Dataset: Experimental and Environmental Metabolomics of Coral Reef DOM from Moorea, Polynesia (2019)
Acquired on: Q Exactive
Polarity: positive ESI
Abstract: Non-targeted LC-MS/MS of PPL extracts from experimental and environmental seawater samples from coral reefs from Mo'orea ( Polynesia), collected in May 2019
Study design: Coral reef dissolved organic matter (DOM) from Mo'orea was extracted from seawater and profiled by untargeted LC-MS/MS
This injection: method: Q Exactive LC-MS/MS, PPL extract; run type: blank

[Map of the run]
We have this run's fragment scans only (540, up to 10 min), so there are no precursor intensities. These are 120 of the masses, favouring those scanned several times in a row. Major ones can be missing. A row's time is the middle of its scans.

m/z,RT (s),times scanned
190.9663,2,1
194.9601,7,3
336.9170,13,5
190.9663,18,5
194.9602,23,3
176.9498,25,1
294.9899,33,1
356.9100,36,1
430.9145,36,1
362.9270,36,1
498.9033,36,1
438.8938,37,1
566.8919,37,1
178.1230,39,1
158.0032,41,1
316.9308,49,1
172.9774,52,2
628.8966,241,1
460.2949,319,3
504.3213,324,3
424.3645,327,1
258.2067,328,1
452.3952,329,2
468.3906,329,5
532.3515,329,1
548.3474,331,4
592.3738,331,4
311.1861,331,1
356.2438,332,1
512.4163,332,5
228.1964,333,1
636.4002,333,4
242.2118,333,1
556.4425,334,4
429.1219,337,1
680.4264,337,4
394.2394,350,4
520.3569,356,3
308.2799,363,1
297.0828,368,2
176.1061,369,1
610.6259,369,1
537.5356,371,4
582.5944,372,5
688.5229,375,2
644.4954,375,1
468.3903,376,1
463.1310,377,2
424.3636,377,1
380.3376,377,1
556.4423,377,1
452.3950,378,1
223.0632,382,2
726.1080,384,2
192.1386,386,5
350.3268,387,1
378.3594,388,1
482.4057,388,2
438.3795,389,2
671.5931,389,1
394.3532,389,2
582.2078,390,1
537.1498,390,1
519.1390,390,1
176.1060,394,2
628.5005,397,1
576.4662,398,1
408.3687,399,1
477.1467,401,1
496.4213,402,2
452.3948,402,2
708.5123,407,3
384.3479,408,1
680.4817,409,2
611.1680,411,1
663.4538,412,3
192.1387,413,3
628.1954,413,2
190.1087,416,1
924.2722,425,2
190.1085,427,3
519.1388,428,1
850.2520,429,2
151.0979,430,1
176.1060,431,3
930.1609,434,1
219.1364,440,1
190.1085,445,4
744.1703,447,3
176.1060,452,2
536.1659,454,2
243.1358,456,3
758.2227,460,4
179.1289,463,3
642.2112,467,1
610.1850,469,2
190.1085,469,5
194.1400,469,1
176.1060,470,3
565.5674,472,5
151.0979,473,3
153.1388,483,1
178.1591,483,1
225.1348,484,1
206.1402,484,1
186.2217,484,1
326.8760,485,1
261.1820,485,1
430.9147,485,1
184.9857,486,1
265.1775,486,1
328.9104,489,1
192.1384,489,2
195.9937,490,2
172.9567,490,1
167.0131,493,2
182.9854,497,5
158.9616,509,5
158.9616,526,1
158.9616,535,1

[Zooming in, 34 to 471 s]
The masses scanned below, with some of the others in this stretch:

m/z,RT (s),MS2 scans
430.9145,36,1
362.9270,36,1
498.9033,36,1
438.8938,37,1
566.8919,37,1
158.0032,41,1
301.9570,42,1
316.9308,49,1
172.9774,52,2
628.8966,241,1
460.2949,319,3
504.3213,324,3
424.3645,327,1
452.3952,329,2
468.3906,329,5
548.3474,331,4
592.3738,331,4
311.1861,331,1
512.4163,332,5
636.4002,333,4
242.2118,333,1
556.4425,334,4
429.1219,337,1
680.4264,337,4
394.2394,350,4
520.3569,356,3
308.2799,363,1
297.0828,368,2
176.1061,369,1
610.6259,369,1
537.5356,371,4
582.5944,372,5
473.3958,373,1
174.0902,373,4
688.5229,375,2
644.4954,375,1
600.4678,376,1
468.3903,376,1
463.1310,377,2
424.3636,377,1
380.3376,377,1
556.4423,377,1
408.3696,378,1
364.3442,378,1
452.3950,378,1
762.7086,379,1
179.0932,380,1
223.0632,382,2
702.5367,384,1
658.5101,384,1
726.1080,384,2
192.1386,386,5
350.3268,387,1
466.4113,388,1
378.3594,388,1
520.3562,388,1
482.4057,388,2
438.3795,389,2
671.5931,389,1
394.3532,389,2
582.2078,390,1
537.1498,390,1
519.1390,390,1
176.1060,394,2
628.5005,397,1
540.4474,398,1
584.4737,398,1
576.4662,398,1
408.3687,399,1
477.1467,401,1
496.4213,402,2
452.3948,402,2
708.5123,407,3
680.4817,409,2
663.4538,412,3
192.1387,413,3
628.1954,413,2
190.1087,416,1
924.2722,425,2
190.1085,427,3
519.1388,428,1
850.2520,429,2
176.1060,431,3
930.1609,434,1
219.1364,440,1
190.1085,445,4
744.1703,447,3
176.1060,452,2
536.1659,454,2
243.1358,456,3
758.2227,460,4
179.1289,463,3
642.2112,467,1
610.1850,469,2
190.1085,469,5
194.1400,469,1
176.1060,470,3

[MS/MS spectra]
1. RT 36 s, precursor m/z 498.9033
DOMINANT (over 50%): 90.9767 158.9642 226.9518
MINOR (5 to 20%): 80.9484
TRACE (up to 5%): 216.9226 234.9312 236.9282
Reads as salt cluster ion.

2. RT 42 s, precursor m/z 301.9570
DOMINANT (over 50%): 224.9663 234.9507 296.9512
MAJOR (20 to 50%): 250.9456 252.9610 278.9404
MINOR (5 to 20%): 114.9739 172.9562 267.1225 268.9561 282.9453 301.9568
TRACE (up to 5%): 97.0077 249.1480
Reads as inorganic or metal-containing ion.

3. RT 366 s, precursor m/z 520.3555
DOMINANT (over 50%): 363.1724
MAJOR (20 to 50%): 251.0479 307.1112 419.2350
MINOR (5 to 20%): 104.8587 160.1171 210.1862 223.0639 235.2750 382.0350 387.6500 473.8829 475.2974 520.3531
Tentatively bis(2,4-ditert-butylphenyl) ethyl phosphate, CCOP(=O)(Oc1ccc(C(C)(C)C)cc1C(C)(C)C)Oc1ccc(C(C)(C)C)cc1C(C)(C)C (C30H47O4P, [M+NH4]+).
Peak assignments: m/z 210.1862 C13H24NO+ | m/z 251.0479 C12H12O4P+ | m/z 307.1112 C16H20O4P+ | m/z 363.1724 C20H28O4P+ | m/z 419.2350 C24H36O4P+ | m/z 475.2974 C28H44O4P+ | m/z 520.3531 C30H51NO4P+ (precursor)
Candidates for C30H47O4P [M+NH4]+, with the chance of each: bis(2,4-ditert-butylphenyl) ethyl phosphate, CCOP(=O)(Oc1ccc(C(C)(C)C)cc1C(C)(C)C)Oc1ccc(C(C)(C)C)cc1C(C)(C)C (62%) | not listed (38%)

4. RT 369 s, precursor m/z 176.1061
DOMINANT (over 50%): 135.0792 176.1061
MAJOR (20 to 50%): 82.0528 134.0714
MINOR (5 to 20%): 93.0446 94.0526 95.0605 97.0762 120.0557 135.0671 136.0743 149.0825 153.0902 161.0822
Small ions: 134.0714 C7H8N3+, 120.0557 C6H6N3+.

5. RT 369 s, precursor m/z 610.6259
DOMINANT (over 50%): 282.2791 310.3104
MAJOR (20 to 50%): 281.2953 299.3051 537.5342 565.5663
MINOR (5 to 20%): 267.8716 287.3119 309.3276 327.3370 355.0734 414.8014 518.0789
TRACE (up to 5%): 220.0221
Precursor loses C2H7N to 565.5663. Candidate ion formulas, none certain: C38H80N3O2+, score 0.82. The first would be C38H79N3O2 as [M+H]+. If C38H80N3O2+: peaks explained: 565.5663 C36H73N2O2+, 537.5342 C34H69N2O2+, 327.3370 C20H43N2O+, 310.3104 C20H40NO+, 309.3276 C20H41N2+, 299.3051 C18H39N2O+, 282.2791 C18H36NO+, 281.2953 C18H37N2+.

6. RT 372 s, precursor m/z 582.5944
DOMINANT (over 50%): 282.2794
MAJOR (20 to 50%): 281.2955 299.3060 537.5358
[M+NH4]+ of C36H72N2O2; a weak lead is N-[2-(hexadecanoylamino)ethyl]octadecanamide, CCCCCCCCCCCCCCCCCC(=O)NCCNC(=O)CCCCCCCCCCCCCCC or something close to it.
Peak assignments: m/z 281.2955 C18H37N2+ | m/z 282.2794 C18H36NO+ | m/z 299.3060 C18H39N2O+ | m/z 537.5358 C34H69N2O2+

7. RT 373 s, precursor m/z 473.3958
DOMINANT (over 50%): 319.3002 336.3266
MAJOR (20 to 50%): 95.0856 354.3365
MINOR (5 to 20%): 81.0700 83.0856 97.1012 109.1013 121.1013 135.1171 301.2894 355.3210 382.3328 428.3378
Small ions: 135.1171 C10H15+, 121.1013 C9H13+, 109.1013 C8H13+, 97.1012 C7H13+, 95.0856 C7H11+, 83.0856 C6H11+, 81.0700 C6H9+. Candidate ion formulas, none certain: C26H53N2O5+, score 0.14.

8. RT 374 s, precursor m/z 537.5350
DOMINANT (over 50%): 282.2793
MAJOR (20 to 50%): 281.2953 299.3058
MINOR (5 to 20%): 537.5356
[M+H]+ of C34H68N2O2; probably N-[2-(hexadecanoylamino)ethyl]hexadecanamide, CCCCCCCCCCCCCCCC(=O)NCCNC(=O)CCCCCCCCCCCCCCC or a near isomer. Class: Fatty Acyls.
Peak assignments: m/z 281.2953 C18H37N2+ | m/z 282.2793 C18H36NO+ | m/z 299.3058 C18H39N2O+ | m/z 537.5356 C34H69N2O2+ (precursor)

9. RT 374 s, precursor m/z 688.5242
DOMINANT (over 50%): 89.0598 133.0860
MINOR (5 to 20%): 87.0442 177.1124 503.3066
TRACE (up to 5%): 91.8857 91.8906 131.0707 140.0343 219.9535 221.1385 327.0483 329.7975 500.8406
C34H74NO12+; most likely C34H70O12 as [M+NH4]+. No structure assigned. Class: Organooxygen compounds.
Peak assignments: m/z 87.0442 C4H7O2+ | m/z 89.0598 C4H9O2+ | m/z 133.0860 C6H13O3+ | m/z 177.1124 C8H17O4+ | m/z 221.1385 C10H21O5+ | m/z 503.3066 C22H47O12+
Candidates for C34H70O12 [M+NH4]+, with the chance of each: CCCCCCCCCCCCOCCOCCOCCOCCOCCOCCOCCOCCOCCOCCOCCO (36%) | CCCCCCCCCCC(C)OCCOCCOCCOCCOCCOCCOCCOCCOCCOCCOCCO (in silico) (4%) | not listed (60%)

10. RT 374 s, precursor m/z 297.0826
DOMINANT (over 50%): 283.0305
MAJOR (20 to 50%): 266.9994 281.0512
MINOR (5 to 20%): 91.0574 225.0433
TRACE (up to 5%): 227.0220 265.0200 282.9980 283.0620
Probably not a sample metabolite as such: iron adduct ion, FeC10H25O4S+.

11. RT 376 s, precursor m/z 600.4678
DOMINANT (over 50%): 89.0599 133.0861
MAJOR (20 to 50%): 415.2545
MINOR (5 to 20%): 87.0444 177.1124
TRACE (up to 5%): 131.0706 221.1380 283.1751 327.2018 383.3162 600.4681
[M+NH4]+ of C30H62O10; probably Polidocanol, CCCCCCCCCCCCOCCOCCOCCOCCOCCOCCOCCOCCOCCO or a near isomer. Class: Organooxygen compounds.
Peak assignments: m/z 87.0444 C4H7O2+ | m/z 89.0599 C4H9O2+ | m/z 133.0861 C6H13O3+ | m/z 177.1124 C8H17O4+ | m/z 415.2545 C18H39O10+ | m/z 600.4681 C30H66NO10+ (precursor)

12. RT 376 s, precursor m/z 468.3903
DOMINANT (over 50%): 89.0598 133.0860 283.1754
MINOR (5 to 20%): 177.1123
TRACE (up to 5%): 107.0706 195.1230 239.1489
C24H54NO7+; most likely C24H50O7 as [M+NH4]+. No structure assigned. Class: Organooxygen compounds.
Peak assignments: m/z 195.1230 C8H19O5+ | m/z 283.1754 C12H27O7+
Candidates for C24H50O7 [M+NH4]+, with the chance of each: Hexaethylene glycol monododecyl ether, CCCCCCCCCCCCOCCOCCOCCOCCOCCOCCO (38%) | CCCCCCCCCCC(C)OCCOCCOCCOCCOCCOCCO (in silico) (5%) | not listed (57%)

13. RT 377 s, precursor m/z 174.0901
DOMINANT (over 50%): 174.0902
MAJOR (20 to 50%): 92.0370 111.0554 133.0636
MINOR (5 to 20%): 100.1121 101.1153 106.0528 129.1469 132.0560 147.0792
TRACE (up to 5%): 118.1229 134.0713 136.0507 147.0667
Precursor loses HCN to 147.0792. Small ions: 134.0713 C7H8N3+, 100.1121 C6H14N+.

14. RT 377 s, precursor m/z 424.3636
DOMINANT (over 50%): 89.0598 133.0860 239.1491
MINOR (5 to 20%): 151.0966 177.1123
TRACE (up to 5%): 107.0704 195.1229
[M+NH4]+ of C22H46O6; probably Laureth-5, CCCCCCCCCCCCOCCOCCOCCOCCOCCO or a near isomer. Class: Organooxygen compounds.
Peak assignments: m/z 151.0966 C6H15O4+ | m/z 195.1229 C8H19O5+ | m/z 239.1491 C10H23O6+
Candidates for C22H46O6 [M+NH4]+, with the chance of each: Laureth-5, CCCCCCCCCCCCOCCOCCOCCOCCOCCO (49%) | CCCCCCCCCCC(C)OCCOCCOCCOCCOCCO (17%) | CCCCCCCCCC(CC)OCCOCCOCCOCCOCCO (9%) | CCCCCCCC(CCCC)OCCOCCOCCOCCOCCO (4%) | not listed (21%)

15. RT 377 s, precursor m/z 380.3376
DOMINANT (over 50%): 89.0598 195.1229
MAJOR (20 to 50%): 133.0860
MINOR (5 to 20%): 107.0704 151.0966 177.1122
[M+NH4]+ of C20H42O5; a weak lead is 3,6,9,12-Tetraoxatetracosan-1-ol, CCCCCCCCCCCCOCCOCCOCCOCCO or something close to it. Class: Organooxygen compounds.
Peak assignments: m/z 107.0704 C4H11O3+ | m/z 151.0966 C6H15O4+ | m/z 195.1229 C8H19O5+

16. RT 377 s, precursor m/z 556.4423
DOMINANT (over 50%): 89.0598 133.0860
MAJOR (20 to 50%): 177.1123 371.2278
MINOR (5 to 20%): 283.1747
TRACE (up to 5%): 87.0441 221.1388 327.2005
[M+NH4]+ of C28H58O9; probably Octaethylene glycol monododecyl ether, CCCCCCCCCCCCOCCOCCOCCOCCOCCOCCOCCOCCO or a near isomer. Class: Organooxygen compounds.
Peak assignments: m/z 89.0598 C4H9O2+ | m/z 133.0860 C6H13O3+ | m/z 177.1123 C8H17O4+ | m/z 283.1747 C12H27O7+ | m/z 371.2278 C16H35O9+

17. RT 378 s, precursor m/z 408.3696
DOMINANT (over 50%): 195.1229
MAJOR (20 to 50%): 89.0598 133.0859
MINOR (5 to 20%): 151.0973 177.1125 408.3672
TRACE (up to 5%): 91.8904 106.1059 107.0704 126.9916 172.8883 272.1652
C22H50NO5+; most likely C22H46O5 as [M+NH4]+. No structure assigned. Class: Organooxygen compounds.
Peak assignments: m/z 151.0973 C6H15O4+ | m/z 195.1229 C8H19O5+ | m/z 408.3672 C22H50NO5+ (precursor)
Candidates for C22H46O5 [M+NH4]+, with the chance of each: 2-[2-[2-(2-tetradecoxyethoxy)ethoxy]ethoxy]ethanol, CCCCCCCCCCCCCCOCCOCCOCCOCCO (30%) | CCCCCCCCCCCCC(C)OCCOCCOCCOCCO (in silico) (3%) | not listed (67%)

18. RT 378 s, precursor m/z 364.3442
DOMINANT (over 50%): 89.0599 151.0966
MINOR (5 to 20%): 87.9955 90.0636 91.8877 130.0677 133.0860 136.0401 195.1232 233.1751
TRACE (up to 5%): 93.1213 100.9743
C20H46NO4+; most likely C20H42O4 as [M+NH4]+. No structure assigned.
Peak assignments: m/z 151.0966 C6H15O4+
Candidates for C20H42O4 [M+NH4]+, with the chance of each: 2-[2-(2-tetradecoxyethoxy)ethoxy]ethanol, CCCCCCCCCCCCCCOCCOCCOCCO (51%) | 2-[2-(2-tetradecan-2-yloxyethoxy)ethoxy]ethanol, CCCCCCCCCCCCC(C)OCCOCCOCCO (5%) | not listed (44%)

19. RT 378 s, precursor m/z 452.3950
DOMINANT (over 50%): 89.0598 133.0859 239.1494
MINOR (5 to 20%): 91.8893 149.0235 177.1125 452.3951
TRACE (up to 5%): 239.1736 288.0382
[M+NH4]+ of C24H50O6; probably CCCCCCCCCCCCCCOCCOCCOCCOCCOCCO or a near isomer. Class: Organooxygen compounds.
Peak assignments: m/z 239.1494 C10H23O6+ | m/z 452.3951 C24H54NO6+ (precursor)

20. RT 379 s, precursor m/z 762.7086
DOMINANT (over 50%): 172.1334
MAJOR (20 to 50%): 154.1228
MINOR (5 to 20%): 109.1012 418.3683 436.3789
Small ions: 154.1228 C9H16NO+, 109.1012 C8H13+.

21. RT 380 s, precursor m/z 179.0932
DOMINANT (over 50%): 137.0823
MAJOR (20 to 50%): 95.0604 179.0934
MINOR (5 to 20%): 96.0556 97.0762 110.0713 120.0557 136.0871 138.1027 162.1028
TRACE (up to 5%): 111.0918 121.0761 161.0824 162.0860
C8H11N4O+; most likely C8H10N4O as [M+H]+. No structure assigned.
Peak assignments: m/z 95.0604 C5H7N2+ | m/z 96.0556 C4H6N3+ | m/z 97.0762 C5H9N2+ | m/z 110.0713 C5H8N3+ | m/z 111.0918 C6H11N2+ | m/z 120.0557 C6H6N3+ | m/z 121.0761 C7H9N2+ | m/z 136.0871 C7H10N3+ | m/z 137.0823 C6H9N4+ | m/z 161.0824 C8H9N4+ | m/z 179.0934 C8H11N4O+ (precursor)

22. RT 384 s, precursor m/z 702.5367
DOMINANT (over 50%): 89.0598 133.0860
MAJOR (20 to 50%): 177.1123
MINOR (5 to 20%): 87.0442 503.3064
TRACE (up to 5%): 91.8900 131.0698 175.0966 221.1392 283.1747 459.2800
Tentative composition C35H76NO12+.
Peak assignments: m/z 87.0442 C4H7O2+ | m/z 89.0598 C4H9O2+ | m/z 133.0860 C6H13O3+ | m/z 177.1123 C8H17O4+ | m/z 503.3064 C22H47O12+
Candidates for C35H72O12 [M+NH4]+, with the chance of each: CCCCCCCCCCCCCOCCOCCOCCOCCOCCOCCOCCOCCOCCOCCOCCO (41%) | not listed (59%)

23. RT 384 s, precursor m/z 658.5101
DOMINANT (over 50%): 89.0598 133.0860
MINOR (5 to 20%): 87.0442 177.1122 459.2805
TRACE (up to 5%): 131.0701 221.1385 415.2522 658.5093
C33H72NO11+; most likely C33H68O11 as [M+NH4]+. No structure assigned. Class: Organooxygen compounds.
Peak assignments: m/z 87.0442 C4H7O2+ | m/z 89.0598 C4H9O2+ | m/z 131.0701 C6H11O3+ | m/z 133.0860 C6H13O3+ | m/z 177.1122 C8H17O4+ | m/z 459.2805 C20H43O11+ | m/z 658.5093 C33H72NO11+ (precursor)
Candidates for C33H68O11 [M+NH4]+, with the chance of each: C13-Alcohol-10-ethoxylate, CCCCCCCCCCCCCOCCOCCOCCOCCOCCOCCOCCOCCOCCOCCO (23%) | CCCCCCCCCCCC(C)OCCOCCOCCOCCOCCOCCOCCOCCOCCOCCO (20%) | CC(C)CCCCCCCCCCOCCOCCOCCOCCOCCOCCOCCOCCOCCOCCO (5%) | not listed (52%)

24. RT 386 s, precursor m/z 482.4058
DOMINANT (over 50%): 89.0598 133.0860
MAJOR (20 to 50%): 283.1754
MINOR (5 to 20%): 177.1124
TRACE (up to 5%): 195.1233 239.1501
C25H56NO7+; most likely C25H52O7 as [M+NH4]+. No structure assigned. Class: Organooxygen compounds.
Peak assignments: m/z 283.1754 C12H27O7+
Candidates for C25H52O7 [M+NH4]+, with the chance of each: CCCCCCCCCCCCCOCCOCCOCCOCCOCCOCCO (27%) | CCCCCCCCCCCC(C)OCCOCCOCCOCCOCCOCCO (in silico) (8%) | not listed (65%)

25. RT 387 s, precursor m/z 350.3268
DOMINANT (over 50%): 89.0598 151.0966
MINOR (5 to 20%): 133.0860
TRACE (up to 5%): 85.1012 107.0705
[M+NH4]+ of C19H40O4; a weak lead is 2-[2-(2-tridecoxyethoxy)ethoxy]ethanol, CCCCCCCCCCCCCOCCOCCOCCO or something close to it. Class: Organooxygen compounds.
Peak assignments: m/z 107.0705 C4H11O3+ | m/z 151.0966 C6H15O4+

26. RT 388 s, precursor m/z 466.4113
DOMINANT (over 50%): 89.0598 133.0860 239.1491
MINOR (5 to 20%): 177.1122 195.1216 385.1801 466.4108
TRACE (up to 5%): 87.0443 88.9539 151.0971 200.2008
C25H56NO6+; most likely C25H52O6 as [M+NH4]+. No structure assigned.
Peak assignments: m/z 87.0443 C4H7O2+ | m/z 151.0971 C6H15O4+ | m/z 200.2008 C12H26NO+ | m/z 239.1491 C10H23O6+ | m/z 466.4108 C25H56NO6+ (precursor)
Candidates for C25H52O6 [M+NH4]+, with the chance of each: CCCCCCCCCCCCCCCOCCOCCOCCOCCOCCO (29%) | CCCCCCCCCCCCCC(C)OCCOCCOCCOCCOCCO (in silico) (6%) | not listed (65%)

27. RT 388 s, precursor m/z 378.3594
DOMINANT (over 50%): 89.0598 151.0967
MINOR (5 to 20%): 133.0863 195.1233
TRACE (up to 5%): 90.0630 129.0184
Tentative composition C21H48NO4+.
Peak assignments: m/z 151.0967 C6H15O4+
Candidates for C21H44O4 [M+NH4]+, with the chance of each: 2-[2-(2-pentadecoxyethoxy)ethoxy]ethanol, CCCCCCCCCCCCCCCOCCOCCOCCO (47%) | not listed (53%)

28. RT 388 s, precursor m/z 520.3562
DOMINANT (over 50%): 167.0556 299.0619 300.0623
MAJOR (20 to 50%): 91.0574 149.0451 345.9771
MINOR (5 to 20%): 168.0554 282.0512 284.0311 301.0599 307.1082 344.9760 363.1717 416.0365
Tentative composition C30H51NO4P+. This scan alone may not settle the call. Some main peaks are unassigned, so the spectrum may be mixed.

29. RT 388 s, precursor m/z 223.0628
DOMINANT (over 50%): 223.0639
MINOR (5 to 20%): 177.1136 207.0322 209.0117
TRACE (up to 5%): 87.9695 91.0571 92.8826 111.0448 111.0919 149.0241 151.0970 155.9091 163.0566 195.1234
Small ions: 111.0919 C6H11N2+, 111.0448 C6H7O2+.

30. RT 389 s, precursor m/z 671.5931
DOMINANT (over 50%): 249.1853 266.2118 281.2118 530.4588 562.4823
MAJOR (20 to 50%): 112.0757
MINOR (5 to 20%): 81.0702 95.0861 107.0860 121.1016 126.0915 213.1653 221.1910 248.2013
Small ions: 126.0915 C7H12NO+, 121.1016 C9H13+, 107.0860 C8H11+, 95.0861 C7H11+, 81.0702 C6H9+. Candidate ion formulas, none certain: C39H79N2O6+, score 0.13.

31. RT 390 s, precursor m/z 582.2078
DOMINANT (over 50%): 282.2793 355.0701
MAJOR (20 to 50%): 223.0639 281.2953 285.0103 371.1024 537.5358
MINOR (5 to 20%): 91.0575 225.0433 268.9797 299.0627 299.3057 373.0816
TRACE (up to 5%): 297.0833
Reads as siloxane background ion.

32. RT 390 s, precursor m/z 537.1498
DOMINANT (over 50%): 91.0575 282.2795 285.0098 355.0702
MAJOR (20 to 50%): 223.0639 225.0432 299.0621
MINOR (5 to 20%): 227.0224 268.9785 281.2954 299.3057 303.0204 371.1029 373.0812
Reads as siloxane background ion.

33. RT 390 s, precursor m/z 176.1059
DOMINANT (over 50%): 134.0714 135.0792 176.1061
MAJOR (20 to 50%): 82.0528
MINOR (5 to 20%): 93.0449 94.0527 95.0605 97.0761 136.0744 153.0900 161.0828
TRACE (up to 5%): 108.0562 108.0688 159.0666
Small ions: 134.0714 C7H8N3+.

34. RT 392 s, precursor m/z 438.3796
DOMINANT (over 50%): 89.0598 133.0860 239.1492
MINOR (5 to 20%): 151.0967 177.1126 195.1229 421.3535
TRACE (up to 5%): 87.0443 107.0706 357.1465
C23H52NO6+; most likely C23H48O6 as [M+NH4]+. No structure assigned. Class: Organooxygen compounds.
Peak assignments: m/z 151.0967 C6H15O4+ | m/z 195.1229 C8H19O5+ | m/z 239.1492 C10H23O6+ | m/z 421.3535 C23H49O6+
Candidates for C23H48O6 [M+NH4]+, with the chance of each: 2-[2-[2-[2-(2-tridecoxyethoxy)ethoxy]ethoxy]ethoxy]ethanol, CCCCCCCCCCCCCOCCOCCOCCOCCOCCO (20%) | CCCCCCCCCCCC(C)OCCOCCOCCOCCOCCO (in silico) (11%) | not listed (69%)

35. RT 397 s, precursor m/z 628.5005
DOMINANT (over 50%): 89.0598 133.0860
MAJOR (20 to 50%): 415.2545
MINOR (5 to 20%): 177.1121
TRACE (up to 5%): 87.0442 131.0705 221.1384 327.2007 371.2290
[M+NH4]+ of C32H66O10; a weak lead is CCCCCCCCCCCCCCOCCOCCOCCOCCOCCOCCOCCOCCOCCO or something close to it. Class: Organooxygen compounds.
Peak assignments: m/z 87.0442 C4H7O2+ | m/z 89.0598 C4H9O2+ | m/z 133.0860 C6H13O3+ | m/z 177.1121 C8H17O4+ | m/z 221.1384 C10H21O5+ | m/z 371.2290 C16H35O9+ | m/z 415.2545 C18H39O10+

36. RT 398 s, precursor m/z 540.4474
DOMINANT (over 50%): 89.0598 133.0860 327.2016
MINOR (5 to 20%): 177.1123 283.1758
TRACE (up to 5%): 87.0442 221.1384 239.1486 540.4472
[M+NH4]+ of C28H58O8; a weak lead is CCCCCCCCCCCCCCOCCOCCOCCOCCOCCOCCOCCO or something close to it. Class: Organooxygen compounds.
Peak assignments: m/z 239.1486 C10H23O6+ | m/z 283.1758 C12H27O7+ | m/z 327.2016 C14H31O8+ | m/z 540.4472 C28H62NO8+ (precursor)

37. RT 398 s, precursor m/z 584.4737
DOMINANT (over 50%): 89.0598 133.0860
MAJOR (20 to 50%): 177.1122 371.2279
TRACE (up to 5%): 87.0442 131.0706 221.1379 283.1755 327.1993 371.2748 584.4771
[M+NH4]+ of C30H62O9; a weak lead is CCCCCCCCCCCCCCOCCOCCOCCOCCOCCOCCOCCOCCO or something close to it. Class: Organooxygen compounds.
Peak assignments: m/z 87.0442 C4H7O2+ | m/z 89.0598 C4H9O2+ | m/z 133.0860 C6H13O3+ | m/z 177.1122 C8H17O4+ | m/z 371.2279 C16H35O9+ | m/z 584.4771 C30H66NO9+ (precursor)

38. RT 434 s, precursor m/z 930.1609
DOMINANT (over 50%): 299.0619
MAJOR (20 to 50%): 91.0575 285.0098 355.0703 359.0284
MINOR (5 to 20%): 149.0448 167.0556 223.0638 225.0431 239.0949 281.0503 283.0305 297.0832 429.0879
Reads as siloxane background ion.

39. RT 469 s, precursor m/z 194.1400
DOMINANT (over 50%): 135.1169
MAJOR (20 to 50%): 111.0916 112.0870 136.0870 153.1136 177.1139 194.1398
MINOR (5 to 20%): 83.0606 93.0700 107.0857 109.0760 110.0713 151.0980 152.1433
C9H16N5+; most likely C9H15N5 as [M+H]+. No structure assigned.
Peak assignments: m/z 83.0606 C4H7N2+ | m/z 109.0760 C6H9N2+ | m/z 110.0713 C5H8N3+ | m/z 111.0916 C6H11N2+ | m/z 112.0870 C5H10N3+ | m/z 136.0870 C7H10N3+ | m/z 151.0980 C7H11N4+ | m/z 153.1136 C7H13N4+ | m/z 194.1398 C9H16N5+ (precursor)

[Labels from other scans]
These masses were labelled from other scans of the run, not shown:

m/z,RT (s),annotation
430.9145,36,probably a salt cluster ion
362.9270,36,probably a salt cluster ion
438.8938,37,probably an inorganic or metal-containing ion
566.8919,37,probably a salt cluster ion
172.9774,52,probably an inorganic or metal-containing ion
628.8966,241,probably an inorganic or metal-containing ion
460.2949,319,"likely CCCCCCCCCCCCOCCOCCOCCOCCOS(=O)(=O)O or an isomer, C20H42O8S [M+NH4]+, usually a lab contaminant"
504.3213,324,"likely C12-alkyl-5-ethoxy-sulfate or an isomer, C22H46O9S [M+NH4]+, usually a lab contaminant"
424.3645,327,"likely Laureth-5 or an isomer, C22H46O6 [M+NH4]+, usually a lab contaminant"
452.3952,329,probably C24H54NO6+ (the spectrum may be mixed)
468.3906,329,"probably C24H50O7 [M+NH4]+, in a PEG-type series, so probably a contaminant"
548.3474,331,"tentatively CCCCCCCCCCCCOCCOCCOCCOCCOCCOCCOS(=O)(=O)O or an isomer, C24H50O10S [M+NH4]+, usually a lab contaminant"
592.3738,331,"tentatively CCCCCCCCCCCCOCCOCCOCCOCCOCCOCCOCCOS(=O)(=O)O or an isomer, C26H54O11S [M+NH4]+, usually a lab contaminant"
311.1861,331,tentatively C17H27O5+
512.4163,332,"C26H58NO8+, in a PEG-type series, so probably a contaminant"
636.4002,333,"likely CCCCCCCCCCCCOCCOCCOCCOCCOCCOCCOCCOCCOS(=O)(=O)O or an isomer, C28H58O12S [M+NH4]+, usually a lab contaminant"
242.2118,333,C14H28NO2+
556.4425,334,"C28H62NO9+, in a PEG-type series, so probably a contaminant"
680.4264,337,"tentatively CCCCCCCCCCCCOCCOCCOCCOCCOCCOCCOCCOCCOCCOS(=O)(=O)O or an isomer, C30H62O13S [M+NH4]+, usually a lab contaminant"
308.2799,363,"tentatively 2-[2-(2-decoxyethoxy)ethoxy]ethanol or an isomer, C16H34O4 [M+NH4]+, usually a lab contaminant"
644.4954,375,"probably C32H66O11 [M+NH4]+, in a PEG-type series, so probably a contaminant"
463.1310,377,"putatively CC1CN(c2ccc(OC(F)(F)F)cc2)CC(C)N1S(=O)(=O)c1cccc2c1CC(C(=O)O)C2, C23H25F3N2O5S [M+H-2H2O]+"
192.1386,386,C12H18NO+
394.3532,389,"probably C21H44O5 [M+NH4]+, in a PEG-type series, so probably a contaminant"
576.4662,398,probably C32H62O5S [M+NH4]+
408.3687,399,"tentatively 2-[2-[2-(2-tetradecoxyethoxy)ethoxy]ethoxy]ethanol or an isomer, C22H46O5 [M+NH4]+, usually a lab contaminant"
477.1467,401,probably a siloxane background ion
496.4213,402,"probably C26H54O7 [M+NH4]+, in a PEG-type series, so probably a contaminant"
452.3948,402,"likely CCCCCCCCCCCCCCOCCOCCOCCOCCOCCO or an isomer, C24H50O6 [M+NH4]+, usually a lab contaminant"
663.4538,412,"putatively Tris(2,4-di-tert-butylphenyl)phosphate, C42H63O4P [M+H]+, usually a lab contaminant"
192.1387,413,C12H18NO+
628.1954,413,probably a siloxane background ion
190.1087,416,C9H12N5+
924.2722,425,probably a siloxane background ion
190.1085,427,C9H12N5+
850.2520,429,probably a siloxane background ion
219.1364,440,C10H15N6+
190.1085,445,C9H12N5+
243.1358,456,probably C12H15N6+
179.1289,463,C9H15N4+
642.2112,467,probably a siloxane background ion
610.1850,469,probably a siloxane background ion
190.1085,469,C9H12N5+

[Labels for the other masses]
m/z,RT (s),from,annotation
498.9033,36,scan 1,probably a salt cluster ion
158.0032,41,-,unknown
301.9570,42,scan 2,probably an inorganic or metal-containing ion
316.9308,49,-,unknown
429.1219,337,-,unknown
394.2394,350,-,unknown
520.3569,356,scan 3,"tentatively bis(2,4-ditert-butylphenyl) ethyl phosphate, C30H47O4P [M+NH4]+, usually a lab contaminant"
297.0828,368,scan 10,probably an iron adduct ion
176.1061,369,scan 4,unknown
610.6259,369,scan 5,unknown
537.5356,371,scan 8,"likely N-[2-(hexadecanoylamino)ethyl]hexadecanamide or an isomer, C34H68N2O2 [M+H]+, usually a lab contaminant"
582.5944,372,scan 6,"tentatively N-[2-(hexadecanoylamino)ethyl]octadecanamide or an isomer, C36H72N2O2 [M+NH4]+, usually a lab contaminant"
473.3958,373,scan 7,unknown
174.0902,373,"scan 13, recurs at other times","unknown (perhaps background, or a peak's tail)"
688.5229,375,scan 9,"probably C34H70O12 [M+NH4]+, in a PEG-type series, so probably a contaminant"
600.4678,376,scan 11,"likely Polidocanol or an isomer, C30H62O10 [M+NH4]+, usually a lab contaminant"
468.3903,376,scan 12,"probably C24H50O7 [M+NH4]+, in a PEG-type series, so probably a contaminant"
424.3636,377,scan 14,"likely Laureth-5 or an isomer, C22H46O6 [M+NH4]+, usually a lab contaminant"
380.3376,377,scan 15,"tentatively 3,6,9,12-Tetraoxatetracosan-1-ol or an isomer, C20H42O5 [M+NH4]+, usually a lab contaminant"
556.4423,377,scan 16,"likely Octaethylene glycol monododecyl ether or an isomer, C28H58O9 [M+NH4]+, usually a lab contaminant"
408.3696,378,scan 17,probably C22H46O5 [M+NH4]+
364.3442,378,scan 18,probably C20H42O4 [M+NH4]+
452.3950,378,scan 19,"likely CCCCCCCCCCCCCCOCCOCCOCCOCCOCCO or an isomer, C24H50O6 [M+NH4]+, usually a lab contaminant"
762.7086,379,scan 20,unknown
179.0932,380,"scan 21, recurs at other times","probably C8H10N4O [M+H]+ (perhaps background, or a peak's tail)"
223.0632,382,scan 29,unknown
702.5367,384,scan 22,tentatively C35H76NO12+
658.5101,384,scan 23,probably C33H68O11 [M+NH4]+
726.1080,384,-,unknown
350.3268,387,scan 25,"tentatively 2-[2-(2-tridecoxyethoxy)ethoxy]ethanol or an isomer, C19H40O4 [M+NH4]+, usually a lab contaminant"
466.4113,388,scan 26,probably C25H52O6 [M+NH4]+
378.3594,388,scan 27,tentatively C21H48NO4+
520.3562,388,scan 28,tentatively C30H51NO4P+ (the spectrum may be mixed)
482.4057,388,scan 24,"probably C25H52O7 [M+NH4]+, in a PEG-type series, so probably a contaminant"
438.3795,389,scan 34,"probably C23H48O6 [M+NH4]+, in a PEG-type series, so probably a contaminant"
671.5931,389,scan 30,unknown
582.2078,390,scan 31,probably a siloxane background ion
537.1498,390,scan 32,probably a siloxane background ion
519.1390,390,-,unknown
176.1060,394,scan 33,unknown
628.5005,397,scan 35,"tentatively CCCCCCCCCCCCCCOCCOCCOCCOCCOCCOCCOCCOCCOCCO or an isomer, C32H66O10 [M+NH4]+, usually a lab contaminant"
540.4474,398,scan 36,"tentatively CCCCCCCCCCCCCCOCCOCCOCCOCCOCCOCCOCCO or an isomer, C28H58O8 [M+NH4]+, usually a lab contaminant"
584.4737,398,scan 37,"tentatively CCCCCCCCCCCCCCOCCOCCOCCOCCOCCOCCOCCOCCO or an isomer, C30H62O9 [M+NH4]+, usually a lab contaminant"
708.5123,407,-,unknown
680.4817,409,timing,"probably [M+NH4]+ of the molecule that gives 663.4538 (putatively Tris(2,4-di-tert-butylphenyl)phosphate), usually a lab contaminant"
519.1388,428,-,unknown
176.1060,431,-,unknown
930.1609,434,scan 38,probably a siloxane background ion
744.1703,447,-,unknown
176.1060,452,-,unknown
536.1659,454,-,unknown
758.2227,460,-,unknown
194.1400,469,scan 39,probably C9H15N5 [M+H]+
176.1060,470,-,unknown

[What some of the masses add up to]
- At 412 s, 2 masses probably come from one molecule, putatively Tris(2,4-di-tert-butylphenyl)phosphate (C42H63O4P), usually a lab contaminant: 663.4538 [M+H]+ and 680.4817 [M+NH4]+.